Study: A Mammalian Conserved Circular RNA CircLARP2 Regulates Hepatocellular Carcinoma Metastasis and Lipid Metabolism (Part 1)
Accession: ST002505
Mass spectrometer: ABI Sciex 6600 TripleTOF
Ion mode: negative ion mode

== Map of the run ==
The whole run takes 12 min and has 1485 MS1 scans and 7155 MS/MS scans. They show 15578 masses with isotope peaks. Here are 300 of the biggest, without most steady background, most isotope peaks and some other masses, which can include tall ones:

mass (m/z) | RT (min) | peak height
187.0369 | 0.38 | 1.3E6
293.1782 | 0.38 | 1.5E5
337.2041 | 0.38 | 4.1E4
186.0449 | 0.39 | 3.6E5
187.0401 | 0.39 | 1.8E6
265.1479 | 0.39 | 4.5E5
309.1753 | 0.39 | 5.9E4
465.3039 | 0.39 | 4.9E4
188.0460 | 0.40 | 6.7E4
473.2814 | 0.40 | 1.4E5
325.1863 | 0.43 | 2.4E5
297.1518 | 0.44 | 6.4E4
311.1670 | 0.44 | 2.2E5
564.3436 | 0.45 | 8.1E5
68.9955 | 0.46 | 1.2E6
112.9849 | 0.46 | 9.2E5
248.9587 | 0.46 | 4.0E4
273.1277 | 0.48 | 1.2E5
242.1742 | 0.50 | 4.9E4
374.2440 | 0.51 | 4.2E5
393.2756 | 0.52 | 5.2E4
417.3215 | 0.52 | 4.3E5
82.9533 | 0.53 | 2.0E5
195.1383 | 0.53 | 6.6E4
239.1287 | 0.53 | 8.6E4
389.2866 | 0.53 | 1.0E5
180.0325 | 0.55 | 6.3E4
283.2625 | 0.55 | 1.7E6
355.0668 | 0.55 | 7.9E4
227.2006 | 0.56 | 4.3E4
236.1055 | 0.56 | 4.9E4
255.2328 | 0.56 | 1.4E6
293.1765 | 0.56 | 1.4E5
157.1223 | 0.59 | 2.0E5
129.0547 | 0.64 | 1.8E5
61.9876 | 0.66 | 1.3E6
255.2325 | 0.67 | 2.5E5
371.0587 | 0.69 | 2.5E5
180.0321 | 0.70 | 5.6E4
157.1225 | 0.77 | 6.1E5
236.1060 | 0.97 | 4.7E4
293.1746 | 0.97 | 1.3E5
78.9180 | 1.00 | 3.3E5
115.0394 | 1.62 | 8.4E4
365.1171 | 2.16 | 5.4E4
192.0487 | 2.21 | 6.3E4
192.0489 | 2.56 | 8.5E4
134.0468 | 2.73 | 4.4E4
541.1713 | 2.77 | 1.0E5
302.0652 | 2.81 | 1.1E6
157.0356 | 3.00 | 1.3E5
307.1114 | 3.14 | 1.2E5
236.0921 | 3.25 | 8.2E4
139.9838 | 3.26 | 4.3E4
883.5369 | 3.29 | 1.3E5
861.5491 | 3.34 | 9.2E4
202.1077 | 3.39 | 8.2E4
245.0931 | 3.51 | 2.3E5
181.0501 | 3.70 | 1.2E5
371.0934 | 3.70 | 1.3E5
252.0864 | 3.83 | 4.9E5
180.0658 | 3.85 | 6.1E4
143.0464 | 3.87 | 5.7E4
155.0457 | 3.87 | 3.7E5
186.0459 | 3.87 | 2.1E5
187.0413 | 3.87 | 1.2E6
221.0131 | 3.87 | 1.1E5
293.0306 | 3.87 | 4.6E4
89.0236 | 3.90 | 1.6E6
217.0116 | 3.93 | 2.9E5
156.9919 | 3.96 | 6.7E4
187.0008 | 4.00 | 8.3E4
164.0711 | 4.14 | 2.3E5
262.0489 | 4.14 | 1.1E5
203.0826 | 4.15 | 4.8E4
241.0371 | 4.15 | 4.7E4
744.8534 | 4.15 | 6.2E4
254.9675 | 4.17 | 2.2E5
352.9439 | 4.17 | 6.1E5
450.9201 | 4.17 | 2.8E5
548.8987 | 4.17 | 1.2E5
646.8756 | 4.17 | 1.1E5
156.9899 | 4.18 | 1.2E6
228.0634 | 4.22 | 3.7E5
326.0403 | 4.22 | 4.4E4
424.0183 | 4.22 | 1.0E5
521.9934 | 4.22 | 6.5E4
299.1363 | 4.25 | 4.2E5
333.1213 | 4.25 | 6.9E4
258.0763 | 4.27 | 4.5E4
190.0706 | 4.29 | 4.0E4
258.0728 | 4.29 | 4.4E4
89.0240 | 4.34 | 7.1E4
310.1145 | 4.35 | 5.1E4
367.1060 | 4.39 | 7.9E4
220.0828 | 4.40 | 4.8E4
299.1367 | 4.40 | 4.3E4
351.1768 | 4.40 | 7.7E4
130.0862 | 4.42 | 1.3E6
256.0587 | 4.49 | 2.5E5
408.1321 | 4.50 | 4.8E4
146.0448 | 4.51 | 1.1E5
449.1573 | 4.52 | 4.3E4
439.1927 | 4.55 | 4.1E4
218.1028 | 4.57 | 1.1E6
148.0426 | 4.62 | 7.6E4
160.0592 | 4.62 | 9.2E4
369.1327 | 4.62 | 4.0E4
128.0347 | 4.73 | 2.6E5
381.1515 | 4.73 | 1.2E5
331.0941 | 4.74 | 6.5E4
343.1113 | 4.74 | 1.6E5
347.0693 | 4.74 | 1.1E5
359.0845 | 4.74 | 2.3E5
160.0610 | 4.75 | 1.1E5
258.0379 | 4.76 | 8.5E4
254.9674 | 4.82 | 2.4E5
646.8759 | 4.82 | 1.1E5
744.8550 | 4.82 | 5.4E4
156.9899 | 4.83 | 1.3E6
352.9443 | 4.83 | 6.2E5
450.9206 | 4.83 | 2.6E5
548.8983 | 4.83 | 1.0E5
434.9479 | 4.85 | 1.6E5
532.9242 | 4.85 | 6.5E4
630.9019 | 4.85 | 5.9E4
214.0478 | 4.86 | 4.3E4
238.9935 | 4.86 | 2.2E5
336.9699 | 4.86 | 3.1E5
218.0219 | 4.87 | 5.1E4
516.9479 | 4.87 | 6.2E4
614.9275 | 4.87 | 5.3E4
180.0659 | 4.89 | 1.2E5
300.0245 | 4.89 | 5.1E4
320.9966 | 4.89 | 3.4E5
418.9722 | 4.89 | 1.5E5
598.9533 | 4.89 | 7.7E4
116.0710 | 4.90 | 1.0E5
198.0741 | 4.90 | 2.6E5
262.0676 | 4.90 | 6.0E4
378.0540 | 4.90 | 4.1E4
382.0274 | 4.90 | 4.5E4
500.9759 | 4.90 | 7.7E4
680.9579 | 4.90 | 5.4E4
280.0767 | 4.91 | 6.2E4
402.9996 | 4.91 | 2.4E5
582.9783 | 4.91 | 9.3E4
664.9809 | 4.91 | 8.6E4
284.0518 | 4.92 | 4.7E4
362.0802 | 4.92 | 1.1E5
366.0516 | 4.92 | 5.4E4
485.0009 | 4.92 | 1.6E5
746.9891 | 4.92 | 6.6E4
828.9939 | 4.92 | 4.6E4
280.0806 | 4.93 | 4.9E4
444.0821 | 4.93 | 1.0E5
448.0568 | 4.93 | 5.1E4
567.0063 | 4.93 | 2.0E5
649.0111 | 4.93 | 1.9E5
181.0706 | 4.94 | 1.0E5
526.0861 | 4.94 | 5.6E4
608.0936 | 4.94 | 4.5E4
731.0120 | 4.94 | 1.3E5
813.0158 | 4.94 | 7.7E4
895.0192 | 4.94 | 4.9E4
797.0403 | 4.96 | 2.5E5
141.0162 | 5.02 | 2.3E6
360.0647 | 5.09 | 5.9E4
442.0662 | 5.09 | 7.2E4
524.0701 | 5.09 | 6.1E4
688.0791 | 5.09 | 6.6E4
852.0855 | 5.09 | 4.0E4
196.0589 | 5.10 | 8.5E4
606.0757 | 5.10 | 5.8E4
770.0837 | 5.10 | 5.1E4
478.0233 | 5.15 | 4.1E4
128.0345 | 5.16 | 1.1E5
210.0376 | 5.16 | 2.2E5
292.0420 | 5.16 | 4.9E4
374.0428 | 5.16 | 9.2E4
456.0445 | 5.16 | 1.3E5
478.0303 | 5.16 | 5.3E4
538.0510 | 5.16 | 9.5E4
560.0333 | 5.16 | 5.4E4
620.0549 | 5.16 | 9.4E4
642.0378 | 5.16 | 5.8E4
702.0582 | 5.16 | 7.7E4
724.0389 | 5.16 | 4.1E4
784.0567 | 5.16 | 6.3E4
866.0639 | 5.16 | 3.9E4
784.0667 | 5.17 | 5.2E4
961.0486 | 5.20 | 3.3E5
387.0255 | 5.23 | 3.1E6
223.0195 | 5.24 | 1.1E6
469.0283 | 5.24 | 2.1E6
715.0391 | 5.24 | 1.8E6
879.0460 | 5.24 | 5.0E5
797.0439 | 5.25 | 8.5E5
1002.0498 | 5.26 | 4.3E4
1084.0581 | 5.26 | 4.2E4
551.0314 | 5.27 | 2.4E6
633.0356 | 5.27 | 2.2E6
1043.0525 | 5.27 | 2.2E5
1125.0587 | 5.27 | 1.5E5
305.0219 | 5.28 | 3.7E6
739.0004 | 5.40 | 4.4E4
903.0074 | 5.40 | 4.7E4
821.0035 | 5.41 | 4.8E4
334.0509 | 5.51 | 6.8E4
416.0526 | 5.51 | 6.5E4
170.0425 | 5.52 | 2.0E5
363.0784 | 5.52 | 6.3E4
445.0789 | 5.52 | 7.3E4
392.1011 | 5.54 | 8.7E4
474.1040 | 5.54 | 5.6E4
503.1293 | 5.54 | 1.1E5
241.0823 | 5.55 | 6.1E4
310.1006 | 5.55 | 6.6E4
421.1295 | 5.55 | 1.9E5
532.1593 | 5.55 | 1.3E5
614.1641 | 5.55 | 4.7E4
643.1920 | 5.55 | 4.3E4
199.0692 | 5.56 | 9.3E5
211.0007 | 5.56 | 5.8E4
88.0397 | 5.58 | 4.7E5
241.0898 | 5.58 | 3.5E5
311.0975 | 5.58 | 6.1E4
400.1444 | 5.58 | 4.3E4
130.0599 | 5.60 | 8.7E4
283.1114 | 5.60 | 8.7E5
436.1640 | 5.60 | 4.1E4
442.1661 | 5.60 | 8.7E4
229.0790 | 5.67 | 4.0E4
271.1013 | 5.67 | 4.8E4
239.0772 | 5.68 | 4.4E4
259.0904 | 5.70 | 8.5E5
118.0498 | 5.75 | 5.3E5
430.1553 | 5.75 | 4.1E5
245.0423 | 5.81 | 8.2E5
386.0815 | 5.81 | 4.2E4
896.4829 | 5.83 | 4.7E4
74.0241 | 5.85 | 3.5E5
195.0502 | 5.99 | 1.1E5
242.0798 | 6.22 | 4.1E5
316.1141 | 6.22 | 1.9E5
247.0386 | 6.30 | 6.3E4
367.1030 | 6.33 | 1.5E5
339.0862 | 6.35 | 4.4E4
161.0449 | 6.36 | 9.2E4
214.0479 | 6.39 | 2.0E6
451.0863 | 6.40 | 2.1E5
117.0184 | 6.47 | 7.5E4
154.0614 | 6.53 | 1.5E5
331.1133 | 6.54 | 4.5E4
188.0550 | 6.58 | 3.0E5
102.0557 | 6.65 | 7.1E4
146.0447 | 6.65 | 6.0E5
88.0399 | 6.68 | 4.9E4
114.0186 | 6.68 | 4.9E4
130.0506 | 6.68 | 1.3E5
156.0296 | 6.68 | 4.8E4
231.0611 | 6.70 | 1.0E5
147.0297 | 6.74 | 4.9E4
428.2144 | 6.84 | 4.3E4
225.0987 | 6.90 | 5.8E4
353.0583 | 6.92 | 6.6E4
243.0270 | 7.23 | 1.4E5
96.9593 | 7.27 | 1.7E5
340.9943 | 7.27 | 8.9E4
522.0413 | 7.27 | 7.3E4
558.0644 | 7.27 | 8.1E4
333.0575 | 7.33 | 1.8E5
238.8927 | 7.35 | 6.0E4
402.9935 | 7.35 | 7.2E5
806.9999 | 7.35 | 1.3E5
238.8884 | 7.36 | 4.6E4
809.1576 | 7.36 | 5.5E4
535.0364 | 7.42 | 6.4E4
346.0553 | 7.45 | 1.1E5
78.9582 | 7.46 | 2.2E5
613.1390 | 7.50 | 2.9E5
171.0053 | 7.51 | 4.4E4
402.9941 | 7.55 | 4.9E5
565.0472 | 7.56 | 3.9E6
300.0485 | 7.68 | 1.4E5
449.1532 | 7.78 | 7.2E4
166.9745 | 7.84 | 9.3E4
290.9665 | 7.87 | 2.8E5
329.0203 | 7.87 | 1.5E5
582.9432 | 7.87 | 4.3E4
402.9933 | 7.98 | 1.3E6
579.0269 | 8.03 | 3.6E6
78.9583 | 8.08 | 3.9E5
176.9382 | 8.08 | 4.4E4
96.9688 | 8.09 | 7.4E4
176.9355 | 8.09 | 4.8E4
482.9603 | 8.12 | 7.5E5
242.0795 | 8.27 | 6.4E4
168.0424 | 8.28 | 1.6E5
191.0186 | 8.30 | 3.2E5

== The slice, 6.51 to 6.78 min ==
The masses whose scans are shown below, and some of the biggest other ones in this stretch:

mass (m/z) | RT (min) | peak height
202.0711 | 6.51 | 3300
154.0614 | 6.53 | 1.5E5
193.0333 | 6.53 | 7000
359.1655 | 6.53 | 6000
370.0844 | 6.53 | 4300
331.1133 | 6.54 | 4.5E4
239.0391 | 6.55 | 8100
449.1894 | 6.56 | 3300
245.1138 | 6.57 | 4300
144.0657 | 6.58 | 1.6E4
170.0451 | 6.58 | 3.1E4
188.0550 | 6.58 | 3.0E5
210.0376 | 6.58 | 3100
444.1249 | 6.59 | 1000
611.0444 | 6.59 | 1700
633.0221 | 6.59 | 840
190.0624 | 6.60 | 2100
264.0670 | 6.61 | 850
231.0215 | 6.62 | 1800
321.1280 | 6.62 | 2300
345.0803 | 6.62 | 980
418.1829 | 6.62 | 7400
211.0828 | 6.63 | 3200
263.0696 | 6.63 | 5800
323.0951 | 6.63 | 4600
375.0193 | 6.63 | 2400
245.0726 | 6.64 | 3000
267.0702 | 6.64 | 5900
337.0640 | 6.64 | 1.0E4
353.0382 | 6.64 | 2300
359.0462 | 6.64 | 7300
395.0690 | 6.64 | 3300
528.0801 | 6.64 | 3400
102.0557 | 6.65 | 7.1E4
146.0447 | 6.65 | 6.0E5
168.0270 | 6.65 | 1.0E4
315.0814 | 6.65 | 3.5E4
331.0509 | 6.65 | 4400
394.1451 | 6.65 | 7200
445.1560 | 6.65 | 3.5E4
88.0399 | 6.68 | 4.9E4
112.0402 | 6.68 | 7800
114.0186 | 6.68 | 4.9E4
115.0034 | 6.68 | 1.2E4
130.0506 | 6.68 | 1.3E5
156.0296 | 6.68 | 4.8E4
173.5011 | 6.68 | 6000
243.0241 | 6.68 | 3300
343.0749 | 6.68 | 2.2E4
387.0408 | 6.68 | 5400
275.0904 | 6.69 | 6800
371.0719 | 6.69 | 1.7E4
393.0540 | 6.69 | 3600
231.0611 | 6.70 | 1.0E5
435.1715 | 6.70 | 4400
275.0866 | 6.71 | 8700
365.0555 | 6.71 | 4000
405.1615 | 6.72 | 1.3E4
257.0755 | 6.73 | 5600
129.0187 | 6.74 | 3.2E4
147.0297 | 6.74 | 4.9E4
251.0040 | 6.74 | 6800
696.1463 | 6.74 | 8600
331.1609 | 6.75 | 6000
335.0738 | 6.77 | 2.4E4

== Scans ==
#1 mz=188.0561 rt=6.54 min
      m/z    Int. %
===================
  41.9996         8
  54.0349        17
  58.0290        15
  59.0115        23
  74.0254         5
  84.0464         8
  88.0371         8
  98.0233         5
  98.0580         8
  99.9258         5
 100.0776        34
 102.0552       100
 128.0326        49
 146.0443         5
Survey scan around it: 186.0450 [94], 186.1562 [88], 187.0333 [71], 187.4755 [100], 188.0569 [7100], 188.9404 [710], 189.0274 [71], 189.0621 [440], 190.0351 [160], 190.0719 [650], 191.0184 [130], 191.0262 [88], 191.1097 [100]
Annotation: Ion formula probably C7H10NO5-. Another ion of the same compound would help confirm this. Estimated probability 0.72.
Peak assignments:
- m/z 54.0349 C3H4N- (C4H6O5 lost)
- m/z 58.0290 C2H4NO- (C5H6O4 lost)
- m/z 74.0254 C2H4NO2- (C5H6O3 lost)
- m/z 84.0464 C4H6NO- (C3H4O4 lost)
- m/z 100.0776 C5H10NO- (C2O4 lost)
- m/z 102.0552 C4H8NO2- (C3H2O3 lost)

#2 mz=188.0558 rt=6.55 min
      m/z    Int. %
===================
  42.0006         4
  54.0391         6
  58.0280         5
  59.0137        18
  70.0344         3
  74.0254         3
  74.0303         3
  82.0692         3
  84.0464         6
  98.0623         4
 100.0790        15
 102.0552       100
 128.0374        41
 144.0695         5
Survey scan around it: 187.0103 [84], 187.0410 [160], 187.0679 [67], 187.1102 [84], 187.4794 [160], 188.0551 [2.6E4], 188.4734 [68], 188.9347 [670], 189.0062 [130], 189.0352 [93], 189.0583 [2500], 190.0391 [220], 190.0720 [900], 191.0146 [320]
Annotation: Ion formula probably C7H10NO5-. Another ion of the same compound would help confirm this. Estimated probability 0.72.
Peak assignments:
- m/z 59.0137 C2H3O2- (C5H7NO3 lost)
- m/z 84.0464 C4H6NO- (C3H4O4 lost)
- m/z 102.0552 C4H8NO2- (C3H2O3 lost)

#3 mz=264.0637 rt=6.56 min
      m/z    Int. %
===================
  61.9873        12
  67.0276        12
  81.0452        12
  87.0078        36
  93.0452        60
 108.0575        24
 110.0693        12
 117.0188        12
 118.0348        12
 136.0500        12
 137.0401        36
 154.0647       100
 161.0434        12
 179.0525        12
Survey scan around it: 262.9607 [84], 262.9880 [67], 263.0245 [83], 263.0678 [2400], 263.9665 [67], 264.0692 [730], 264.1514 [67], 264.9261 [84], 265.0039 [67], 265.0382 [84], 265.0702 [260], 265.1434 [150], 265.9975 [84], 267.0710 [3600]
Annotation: Small ions: 93.0452 C5H5N2-, 87.0078 C3H3O3-, 81.0452 C4H5N2-.

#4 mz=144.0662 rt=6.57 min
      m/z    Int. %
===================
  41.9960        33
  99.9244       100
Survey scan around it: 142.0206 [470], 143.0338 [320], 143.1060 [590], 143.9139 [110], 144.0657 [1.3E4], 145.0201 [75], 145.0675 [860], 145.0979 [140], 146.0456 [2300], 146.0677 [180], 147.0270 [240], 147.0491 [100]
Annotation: Ion formula probably C6H10NO3-. Much of the strong signal is not assigned to this ion.

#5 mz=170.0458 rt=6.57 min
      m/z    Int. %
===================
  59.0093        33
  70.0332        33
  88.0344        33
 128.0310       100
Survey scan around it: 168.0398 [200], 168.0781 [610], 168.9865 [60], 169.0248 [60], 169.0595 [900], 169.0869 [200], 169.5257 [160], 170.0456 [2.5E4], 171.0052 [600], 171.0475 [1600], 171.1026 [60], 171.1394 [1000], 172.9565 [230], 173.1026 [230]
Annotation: Ion C7H8NO4-, likely [M-H]- of C7H9NO4; structure open. Much of the strong signal is not assigned to this ion.

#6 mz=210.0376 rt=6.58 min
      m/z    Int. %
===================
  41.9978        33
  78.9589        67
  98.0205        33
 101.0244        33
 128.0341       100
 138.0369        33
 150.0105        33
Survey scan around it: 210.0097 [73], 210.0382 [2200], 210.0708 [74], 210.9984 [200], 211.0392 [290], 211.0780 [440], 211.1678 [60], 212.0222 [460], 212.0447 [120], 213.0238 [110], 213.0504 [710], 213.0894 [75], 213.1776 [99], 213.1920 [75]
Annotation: Likely N-acetyl-dl-glutamic acid, CC(=O)NC(CCC(=O)O)C(=O)O (C7H11NO5, [M+Na-2H]-). Estimated probability 0.83. Likely class: Carboxylic acids and derivatives. Another ion of the same compound would help confirm this.
Peak assignments:
- m/z 41.9978 CNO- cyanate
- m/z 101.0244 C4H5O3- (C3H4NNaO2 lost)
- m/z 128.0341 C5H6NO3- (piece *CC(NC(C)=O)C(=O)O)

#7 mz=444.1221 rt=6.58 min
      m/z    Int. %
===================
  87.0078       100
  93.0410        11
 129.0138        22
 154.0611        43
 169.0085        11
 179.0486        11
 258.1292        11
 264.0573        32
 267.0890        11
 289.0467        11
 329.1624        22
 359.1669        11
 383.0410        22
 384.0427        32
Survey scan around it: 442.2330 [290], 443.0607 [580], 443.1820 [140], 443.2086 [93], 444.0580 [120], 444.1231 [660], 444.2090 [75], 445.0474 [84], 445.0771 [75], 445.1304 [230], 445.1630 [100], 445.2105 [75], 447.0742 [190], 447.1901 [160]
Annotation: Losses from the precursor: C6H12O6 to 264.0573. Small ions: 87.0078 C3H3O3-.

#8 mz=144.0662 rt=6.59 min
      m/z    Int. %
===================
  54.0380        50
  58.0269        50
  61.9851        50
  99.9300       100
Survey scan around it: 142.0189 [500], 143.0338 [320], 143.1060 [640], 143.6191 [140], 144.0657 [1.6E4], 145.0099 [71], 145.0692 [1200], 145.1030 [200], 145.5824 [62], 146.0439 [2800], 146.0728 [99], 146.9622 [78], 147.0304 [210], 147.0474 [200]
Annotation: Ion C6H10NO3-, likely [M-H]- of C6H11NO3; structure open. Much of the strong signal is not assigned to this ion.

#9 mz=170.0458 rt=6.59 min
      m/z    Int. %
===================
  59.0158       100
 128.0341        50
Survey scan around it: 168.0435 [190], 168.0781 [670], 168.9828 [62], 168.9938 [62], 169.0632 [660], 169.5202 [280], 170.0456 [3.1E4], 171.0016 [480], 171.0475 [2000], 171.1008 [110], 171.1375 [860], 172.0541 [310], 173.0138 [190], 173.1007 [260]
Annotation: The ion is C7H8NO4-. Much of the strong signal is not assigned to this ion.

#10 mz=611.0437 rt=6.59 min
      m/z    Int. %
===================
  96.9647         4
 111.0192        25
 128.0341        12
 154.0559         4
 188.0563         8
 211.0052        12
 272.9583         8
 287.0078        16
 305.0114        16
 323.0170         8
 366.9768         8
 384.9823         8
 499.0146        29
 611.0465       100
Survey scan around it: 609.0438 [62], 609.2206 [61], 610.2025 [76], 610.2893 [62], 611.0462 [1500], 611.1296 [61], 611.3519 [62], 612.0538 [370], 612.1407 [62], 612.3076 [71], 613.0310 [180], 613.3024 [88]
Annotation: Tentatively O=c1ccn(C2OC3COP(=O)(O)OC4C(COP(=O)(O)OC3C2O)OC(n2ccc(=O)[nH]c2=O)C4O)c(=O)[nH]1 (C18H22N4O16P2, [M-H]-). Estimated probability 0.60. Likely class: Pyrimidine nucleotides.
Candidates for C18H22N4O16P2 [M-H]-, with the chance of each:
- O=c1ccn(C2OC3COP(=O)(O)OC4C(COP(=O)(O)OC3C2O)OC(n2ccc(=O)[nH]c2=O)C4O)c(=O)[nH]1: 60%
- O=c1ccn(C2OC3COP(=O)(O)OC4C(O)C(COP(=O)(O)OC3C2O)OC4n2ccc(=O)[nH]c2=O)c(=O)[nH]1: 7%
- not listed: 33%
Peak assignments:
- m/z 111.0192 C4H3N2O2-
- m/z 128.0341 C5H6NO3-
- m/z 188.0563 C7H10NO5-
- m/z 611.0465 C18H21N4O16P2- precursor

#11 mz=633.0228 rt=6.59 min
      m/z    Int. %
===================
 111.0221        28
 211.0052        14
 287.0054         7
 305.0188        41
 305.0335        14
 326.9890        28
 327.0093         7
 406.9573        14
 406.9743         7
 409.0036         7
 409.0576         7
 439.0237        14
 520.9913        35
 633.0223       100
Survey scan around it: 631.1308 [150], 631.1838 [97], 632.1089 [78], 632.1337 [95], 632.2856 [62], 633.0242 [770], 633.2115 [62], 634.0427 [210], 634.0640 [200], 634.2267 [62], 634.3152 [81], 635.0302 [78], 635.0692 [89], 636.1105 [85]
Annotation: Comes out with scan 10, and together they fit one molecule, C18H22N4O16P2, as [M-H]- there and [M+Na-2H]- here. Tentatively O=c1ccn(C2OC3COP(=O)(O)OC4C(COP(=O)(O)OC3C2O)OC(n2ccc(=O)[nH]c2=O)C4O)c(=O)[nH]1 (C18H22N4O16P2, [M+Na-2H]-). Another ion of the same compound would help confirm this. Estimated probability 0.53.

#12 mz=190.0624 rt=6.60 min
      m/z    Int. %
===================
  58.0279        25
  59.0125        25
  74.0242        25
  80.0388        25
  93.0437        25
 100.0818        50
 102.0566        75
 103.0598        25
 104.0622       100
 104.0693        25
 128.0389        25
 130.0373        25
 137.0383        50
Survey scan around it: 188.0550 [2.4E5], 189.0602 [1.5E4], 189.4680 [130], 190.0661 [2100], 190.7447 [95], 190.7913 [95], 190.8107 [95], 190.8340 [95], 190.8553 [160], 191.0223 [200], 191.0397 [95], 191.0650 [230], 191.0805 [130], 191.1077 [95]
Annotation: Losses from the precursor: C3H2O3 to 104.0622. Small ions: 74.0242 C2H4NO2-. Commonly read as 74.0242 (glycinate), though other structures fit.

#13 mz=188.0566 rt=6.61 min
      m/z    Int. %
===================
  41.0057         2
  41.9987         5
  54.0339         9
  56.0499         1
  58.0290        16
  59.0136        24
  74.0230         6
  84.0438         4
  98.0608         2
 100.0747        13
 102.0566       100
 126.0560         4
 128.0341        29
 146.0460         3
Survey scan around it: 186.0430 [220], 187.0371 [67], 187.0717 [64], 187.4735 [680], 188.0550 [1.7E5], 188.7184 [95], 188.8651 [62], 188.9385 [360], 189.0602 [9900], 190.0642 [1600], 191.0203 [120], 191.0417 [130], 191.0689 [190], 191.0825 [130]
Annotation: Elutes with scan 6, and together they fit one molecule, C7H11NO5, as [M+Na-2H]- there and [M-H]- here. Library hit: N-acetyl-dl-glutamic acid; C7H11NO5; [M-H]-; OC(=O)CCC(N=C(C)O)C(=O)O. (Organic acids and derivatives / Carboxylic acids and derivatives).
Peak assignments:
- m/z 41.9987 CNO- (C6H10O4 lost)
- m/z 54.0339 C3H4N- (C4H6O5 lost)
- m/z 56.0499 C3H6N- (C4H4O5 lost)
- m/z 58.0290 C2H4NO- (C5H6O4 lost)
- m/z 59.0136 C2H3O2- acetate or sugar cross-ring ion
- m/z 98.0608 C5H8NO- (C2H2O4 lost)
- m/z 102.0566 C4H8NO2- (C3H2O3 lost)
- m/z 126.0560 C6H8NO2- (CH2O3 lost)
- m/z 128.0341 C5H6NO3- (piece *CC(N=C(C)O)C(=O)O)
- m/z 146.0460 C5H8NO4- (C2H2O lost)

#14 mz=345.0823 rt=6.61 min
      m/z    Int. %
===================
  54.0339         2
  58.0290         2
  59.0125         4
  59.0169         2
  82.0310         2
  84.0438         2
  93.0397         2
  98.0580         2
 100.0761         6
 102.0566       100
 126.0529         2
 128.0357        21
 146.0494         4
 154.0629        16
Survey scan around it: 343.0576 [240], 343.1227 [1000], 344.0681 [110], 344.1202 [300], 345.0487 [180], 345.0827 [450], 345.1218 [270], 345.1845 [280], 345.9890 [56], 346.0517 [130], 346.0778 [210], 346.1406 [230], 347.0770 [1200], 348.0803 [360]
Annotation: Small ions: 128.0357 C5H6NO3-, 102.0566 C4H8NO2-. The spectrum may be mixed.

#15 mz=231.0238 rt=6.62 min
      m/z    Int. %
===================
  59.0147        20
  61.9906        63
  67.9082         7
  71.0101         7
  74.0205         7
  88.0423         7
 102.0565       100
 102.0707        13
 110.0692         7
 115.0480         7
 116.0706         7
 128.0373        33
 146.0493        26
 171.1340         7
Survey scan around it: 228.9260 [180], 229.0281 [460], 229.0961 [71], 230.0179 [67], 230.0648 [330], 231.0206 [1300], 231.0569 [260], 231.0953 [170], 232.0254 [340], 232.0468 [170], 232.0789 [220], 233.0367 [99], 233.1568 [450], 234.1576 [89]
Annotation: Unknown.

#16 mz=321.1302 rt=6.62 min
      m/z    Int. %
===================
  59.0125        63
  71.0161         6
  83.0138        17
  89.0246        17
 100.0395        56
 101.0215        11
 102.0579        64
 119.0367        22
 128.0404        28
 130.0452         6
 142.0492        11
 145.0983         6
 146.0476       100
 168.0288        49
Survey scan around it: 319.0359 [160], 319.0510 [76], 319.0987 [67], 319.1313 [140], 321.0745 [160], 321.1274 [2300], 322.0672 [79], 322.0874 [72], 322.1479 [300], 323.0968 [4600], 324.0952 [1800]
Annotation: Small ions: 100.0395 C4H6NO2-, 89.0246 C3H5O3-, 83.0138 C4H3O2-. Commonly read as 89.0246 (lactate), though other structures fit.

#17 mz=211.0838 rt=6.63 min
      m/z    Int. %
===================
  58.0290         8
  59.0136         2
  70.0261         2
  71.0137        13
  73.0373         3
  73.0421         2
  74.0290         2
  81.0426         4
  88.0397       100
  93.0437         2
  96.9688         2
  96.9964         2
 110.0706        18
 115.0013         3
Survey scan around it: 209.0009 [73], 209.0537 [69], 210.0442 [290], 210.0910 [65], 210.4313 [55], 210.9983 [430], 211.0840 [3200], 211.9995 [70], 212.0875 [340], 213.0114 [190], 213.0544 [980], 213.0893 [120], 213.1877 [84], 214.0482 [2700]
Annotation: Ion C8H11N4O3-, likely [M-H]- of C8H12N4O3; structure open. Estimated probability 0.76. Likely class: Carboxylic acids and derivatives.
Peak assignments:
- m/z 58.0290 C2H4NO- (C6H7N3O2 lost)
- m/z 71.0137 C3H3O2- (C5H8N4O lost)
- m/z 88.0397 C3H6NO2- (C5H5N3O lost)

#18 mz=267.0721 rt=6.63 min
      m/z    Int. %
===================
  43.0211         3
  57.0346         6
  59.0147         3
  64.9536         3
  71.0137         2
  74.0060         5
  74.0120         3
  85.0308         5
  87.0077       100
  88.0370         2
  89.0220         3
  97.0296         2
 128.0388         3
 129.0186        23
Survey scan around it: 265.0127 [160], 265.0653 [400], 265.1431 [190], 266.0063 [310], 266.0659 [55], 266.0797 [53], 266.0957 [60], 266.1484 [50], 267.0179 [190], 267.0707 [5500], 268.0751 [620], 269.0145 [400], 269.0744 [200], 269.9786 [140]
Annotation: Tentatively deamino-beta-neuraminic acid, O=C(O)C1(O)CC(O)C(O)C(C(O)C(O)CO)O1 (C9H16O9, [M-H]-). Estimated probability 0.62.
Candidates for C9H16O9 [M-H]-, with the chance of each:
- deamino-beta-neuraminic acid, O=C(O)C1(O)CC(O)C(O)C(C(O)C(O)CO)O1: 62%
- siaX, O=C(O)C(=O)CC(O)C(O)C(O)C(O)C(O)CO: 18%
- not listed: 20%
Peak assignments:
- m/z 57.0346 C3H5O-
- m/z 87.0077 C3H3O3- (C6H12O6 lost)
- m/z 129.0186 C5H5O4- (C4H10O5 lost)

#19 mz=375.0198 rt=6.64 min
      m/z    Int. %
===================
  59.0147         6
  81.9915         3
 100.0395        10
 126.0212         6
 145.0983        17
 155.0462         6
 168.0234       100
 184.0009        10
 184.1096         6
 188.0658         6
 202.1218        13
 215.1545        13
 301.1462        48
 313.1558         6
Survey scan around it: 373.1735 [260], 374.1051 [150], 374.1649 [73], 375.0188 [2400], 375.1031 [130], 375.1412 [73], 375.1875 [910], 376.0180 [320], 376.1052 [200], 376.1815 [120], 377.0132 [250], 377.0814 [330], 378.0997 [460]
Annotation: Small ions: 100.0395 C4H6NO2-, 59.0147 C2H3O2-.

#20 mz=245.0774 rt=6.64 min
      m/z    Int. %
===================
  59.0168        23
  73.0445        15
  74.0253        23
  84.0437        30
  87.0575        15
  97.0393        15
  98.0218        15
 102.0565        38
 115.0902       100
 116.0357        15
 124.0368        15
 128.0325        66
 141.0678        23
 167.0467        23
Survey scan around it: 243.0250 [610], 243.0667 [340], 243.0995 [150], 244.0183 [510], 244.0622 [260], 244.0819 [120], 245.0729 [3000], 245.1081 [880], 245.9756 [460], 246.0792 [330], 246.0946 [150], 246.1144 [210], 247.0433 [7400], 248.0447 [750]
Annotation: The ion is C9H13N2O6-. This scan alone may not settle the call.

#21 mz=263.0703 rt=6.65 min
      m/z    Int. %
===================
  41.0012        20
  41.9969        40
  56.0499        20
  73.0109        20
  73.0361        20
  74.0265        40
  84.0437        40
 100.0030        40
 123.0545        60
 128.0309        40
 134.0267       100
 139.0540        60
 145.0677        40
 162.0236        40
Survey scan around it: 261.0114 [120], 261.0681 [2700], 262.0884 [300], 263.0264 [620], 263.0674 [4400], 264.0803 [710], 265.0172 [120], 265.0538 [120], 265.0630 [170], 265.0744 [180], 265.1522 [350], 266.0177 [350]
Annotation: Ion formula probably C9H13N2O7-. The selected precursor is its M+2 isotope peak.

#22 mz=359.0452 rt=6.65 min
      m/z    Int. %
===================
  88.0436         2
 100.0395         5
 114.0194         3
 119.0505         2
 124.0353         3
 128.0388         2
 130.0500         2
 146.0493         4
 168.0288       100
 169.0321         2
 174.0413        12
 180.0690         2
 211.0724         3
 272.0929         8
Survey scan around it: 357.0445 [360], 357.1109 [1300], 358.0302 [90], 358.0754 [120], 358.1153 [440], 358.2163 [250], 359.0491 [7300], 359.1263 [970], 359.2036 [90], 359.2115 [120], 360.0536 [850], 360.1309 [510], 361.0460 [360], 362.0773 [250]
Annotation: Candidate ion formulas, none certain: C15H11N4O5S- 0.28. Small ions: 100.0395 C4H6NO2-.

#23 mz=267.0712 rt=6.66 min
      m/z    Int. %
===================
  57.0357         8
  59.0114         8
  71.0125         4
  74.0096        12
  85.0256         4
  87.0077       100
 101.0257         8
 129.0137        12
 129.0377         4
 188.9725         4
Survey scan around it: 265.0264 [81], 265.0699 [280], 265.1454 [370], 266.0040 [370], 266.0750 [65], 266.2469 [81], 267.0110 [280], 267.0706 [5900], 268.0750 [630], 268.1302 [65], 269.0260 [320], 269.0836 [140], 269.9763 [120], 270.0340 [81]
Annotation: Ion formula probably C9H15O9-. Another ion of the same compound would help confirm this. Estimated probability 0.82.
Peak assignments:
- m/z 87.0077 C3H3O3- (C6H12O6 lost)

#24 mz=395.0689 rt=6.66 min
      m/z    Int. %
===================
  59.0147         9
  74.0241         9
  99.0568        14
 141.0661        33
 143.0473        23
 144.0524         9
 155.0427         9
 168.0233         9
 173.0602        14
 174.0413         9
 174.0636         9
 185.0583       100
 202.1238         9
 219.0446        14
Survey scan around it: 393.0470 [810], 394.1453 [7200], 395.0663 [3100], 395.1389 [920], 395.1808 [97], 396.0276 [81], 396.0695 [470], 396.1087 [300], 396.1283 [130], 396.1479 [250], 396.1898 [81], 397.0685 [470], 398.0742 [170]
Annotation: Small ions: 141.0661 C6H9N2O2-, 99.0568 C4H7N2O-, 74.0241 C2H4NO2-, 59.0147 C2H3O2-.

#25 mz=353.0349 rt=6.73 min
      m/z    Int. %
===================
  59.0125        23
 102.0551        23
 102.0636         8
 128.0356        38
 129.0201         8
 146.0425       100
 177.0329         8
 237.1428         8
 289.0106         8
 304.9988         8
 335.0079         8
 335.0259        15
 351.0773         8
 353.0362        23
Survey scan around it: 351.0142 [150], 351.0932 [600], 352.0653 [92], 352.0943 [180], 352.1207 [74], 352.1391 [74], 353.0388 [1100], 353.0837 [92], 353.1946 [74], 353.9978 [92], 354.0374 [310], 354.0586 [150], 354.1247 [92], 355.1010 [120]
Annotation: Losses from the precursor: H2O to 335.0259. Small ions: 129.0201 C5H5O4-, 128.0356 C5H6NO3-, 102.0551 C4H8NO2-.

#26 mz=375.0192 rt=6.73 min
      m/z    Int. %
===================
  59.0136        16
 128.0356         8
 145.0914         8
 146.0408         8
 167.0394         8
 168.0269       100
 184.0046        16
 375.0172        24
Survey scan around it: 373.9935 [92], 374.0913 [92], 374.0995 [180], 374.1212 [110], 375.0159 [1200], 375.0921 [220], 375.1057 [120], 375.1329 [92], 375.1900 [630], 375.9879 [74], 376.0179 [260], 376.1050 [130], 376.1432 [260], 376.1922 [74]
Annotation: Small ions: 128.0356 C5H6NO3-, 59.0136 C2H3O2-.

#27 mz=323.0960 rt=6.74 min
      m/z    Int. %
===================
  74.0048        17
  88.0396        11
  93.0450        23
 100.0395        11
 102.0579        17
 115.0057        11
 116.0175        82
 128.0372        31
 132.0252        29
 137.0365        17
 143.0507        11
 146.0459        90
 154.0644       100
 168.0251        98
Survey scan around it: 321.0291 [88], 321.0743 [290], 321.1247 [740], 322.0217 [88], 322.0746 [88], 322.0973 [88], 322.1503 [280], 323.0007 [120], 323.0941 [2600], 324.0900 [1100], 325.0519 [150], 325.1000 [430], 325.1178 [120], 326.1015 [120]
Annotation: Small ions: 100.0395 C4H6NO2-, 93.0450 C5H5N2-, 88.0396 C3H6NO2-.

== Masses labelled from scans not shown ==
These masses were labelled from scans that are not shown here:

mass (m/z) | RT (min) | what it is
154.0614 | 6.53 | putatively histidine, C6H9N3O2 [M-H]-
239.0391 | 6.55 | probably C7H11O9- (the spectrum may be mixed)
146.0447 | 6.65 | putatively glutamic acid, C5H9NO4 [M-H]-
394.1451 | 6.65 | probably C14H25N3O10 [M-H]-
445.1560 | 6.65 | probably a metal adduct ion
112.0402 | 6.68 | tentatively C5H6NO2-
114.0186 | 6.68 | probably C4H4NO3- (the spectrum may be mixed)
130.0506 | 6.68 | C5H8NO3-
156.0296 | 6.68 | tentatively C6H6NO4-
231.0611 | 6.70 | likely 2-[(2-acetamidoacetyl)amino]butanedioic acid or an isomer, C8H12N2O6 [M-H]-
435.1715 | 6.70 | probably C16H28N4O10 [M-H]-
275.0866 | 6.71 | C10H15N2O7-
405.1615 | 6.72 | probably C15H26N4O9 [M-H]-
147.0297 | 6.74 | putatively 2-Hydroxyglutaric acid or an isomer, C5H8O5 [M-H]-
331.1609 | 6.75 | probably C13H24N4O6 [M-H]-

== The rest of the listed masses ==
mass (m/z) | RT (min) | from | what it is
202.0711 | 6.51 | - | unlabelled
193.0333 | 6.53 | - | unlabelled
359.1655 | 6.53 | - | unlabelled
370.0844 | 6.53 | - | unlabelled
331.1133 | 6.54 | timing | probably [2M+Na-2H]- of the molecule that gives 154.0614 (putatively histidine)
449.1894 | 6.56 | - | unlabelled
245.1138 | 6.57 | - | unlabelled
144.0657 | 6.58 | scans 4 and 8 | probably C6H11NO3 [M-H]- (the spectrum may be mixed)
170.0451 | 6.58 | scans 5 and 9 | probably C7H9NO4 [M-H]- (the spectrum may be mixed)
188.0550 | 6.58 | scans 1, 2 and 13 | putatively N-acetyl-dl-glutamic acid, C7H11NO5 [M-H]-
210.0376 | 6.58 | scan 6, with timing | probably [M+Na-2H]- of the molecule that gives 188.0550 (putatively N-acetyl-dl-glutamic acid)
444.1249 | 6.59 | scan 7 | unlabelled
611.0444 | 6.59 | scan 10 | tentatively O=c1ccn(C2OC3COP(=O)(O)OC4C(COP(=O)(O)OC3C2O)OC(n2ccc(=O)[nH]c2=O)C4O)c(=O)[nH]1, C18H22N4O16P2 [M-H]-
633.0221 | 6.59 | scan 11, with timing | probably [M+Na-2H]- of the molecule that gives 611.0444 (C18H22N4O16P2)
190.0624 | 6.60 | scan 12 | unlabelled
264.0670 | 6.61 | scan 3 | unlabelled
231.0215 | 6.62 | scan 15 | unlabelled
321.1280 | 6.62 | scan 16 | unlabelled
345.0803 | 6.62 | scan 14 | unlabelled
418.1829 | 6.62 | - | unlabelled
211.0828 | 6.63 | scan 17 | probably C8H12N4O3 [M-H]-
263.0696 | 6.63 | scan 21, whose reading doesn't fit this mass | unlabelled
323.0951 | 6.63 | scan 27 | unlabelled
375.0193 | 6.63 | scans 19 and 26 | unlabelled
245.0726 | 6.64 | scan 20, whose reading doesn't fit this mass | unlabelled
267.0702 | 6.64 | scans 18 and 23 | tentatively deamino-beta-neuraminic acid, C9H16O9 [M-H]-
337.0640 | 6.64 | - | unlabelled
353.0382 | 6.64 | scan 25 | unlabelled
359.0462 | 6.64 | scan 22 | unlabelled
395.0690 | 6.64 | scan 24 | unlabelled
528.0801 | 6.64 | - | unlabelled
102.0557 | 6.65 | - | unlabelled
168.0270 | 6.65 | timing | probably [M+Na-2H]- of the molecule that gives 146.0447 (putatively glutamic acid)
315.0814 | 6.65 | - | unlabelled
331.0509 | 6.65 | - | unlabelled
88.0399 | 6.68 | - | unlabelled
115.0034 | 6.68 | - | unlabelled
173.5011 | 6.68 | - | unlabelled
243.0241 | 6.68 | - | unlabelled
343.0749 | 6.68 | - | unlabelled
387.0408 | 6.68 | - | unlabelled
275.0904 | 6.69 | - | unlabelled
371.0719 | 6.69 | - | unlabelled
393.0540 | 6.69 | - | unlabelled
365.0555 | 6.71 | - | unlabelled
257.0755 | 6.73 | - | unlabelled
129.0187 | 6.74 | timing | probably [M-H-H2O]- of the molecule that gives 147.0297 (putatively 2-Hydroxyglutaric acid or an isomer)
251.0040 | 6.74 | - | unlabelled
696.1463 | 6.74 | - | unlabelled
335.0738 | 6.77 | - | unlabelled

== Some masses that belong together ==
- At 6.53 min, 2 masses probably come from one molecule, putatively histidine (C6H9N3O2): 154.0614 [M-H]- and 331.1133 [2M+Na-2H]-.
- At 6.58 min, 2 masses probably come from one molecule, putatively N-acetyl-dl-glutamic acid (C7H11NO5): 188.0550 [M-H]- and 210.0376 [M+Na-2H]-.
- At 6.59 min, 2 masses probably come from one molecule, tentatively O=c1ccn(C2OC3COP(=O)(O)OC4C(COP(=O)(O)OC3C2O)OC(n2ccc(=O)[nH]c2=O)C4O)c(=O)[nH]1 (C18H22N4O16P2): 611.0444 [M-H]- and 633.0221 [M+Na-2H]-.
- At 6.65 min, 2 masses probably come from one molecule, putatively glutamic acid (C5H9NO4): 146.0447 [M-H]- and 168.0270 [M+Na-2H]-.
- At 6.74 min, 2 masses probably come from one molecule, putatively 2-Hydroxyglutaric acid or an isomer (C5H8O5): 147.0297 [M-H]- and 129.0187 [M-H-H2O]-.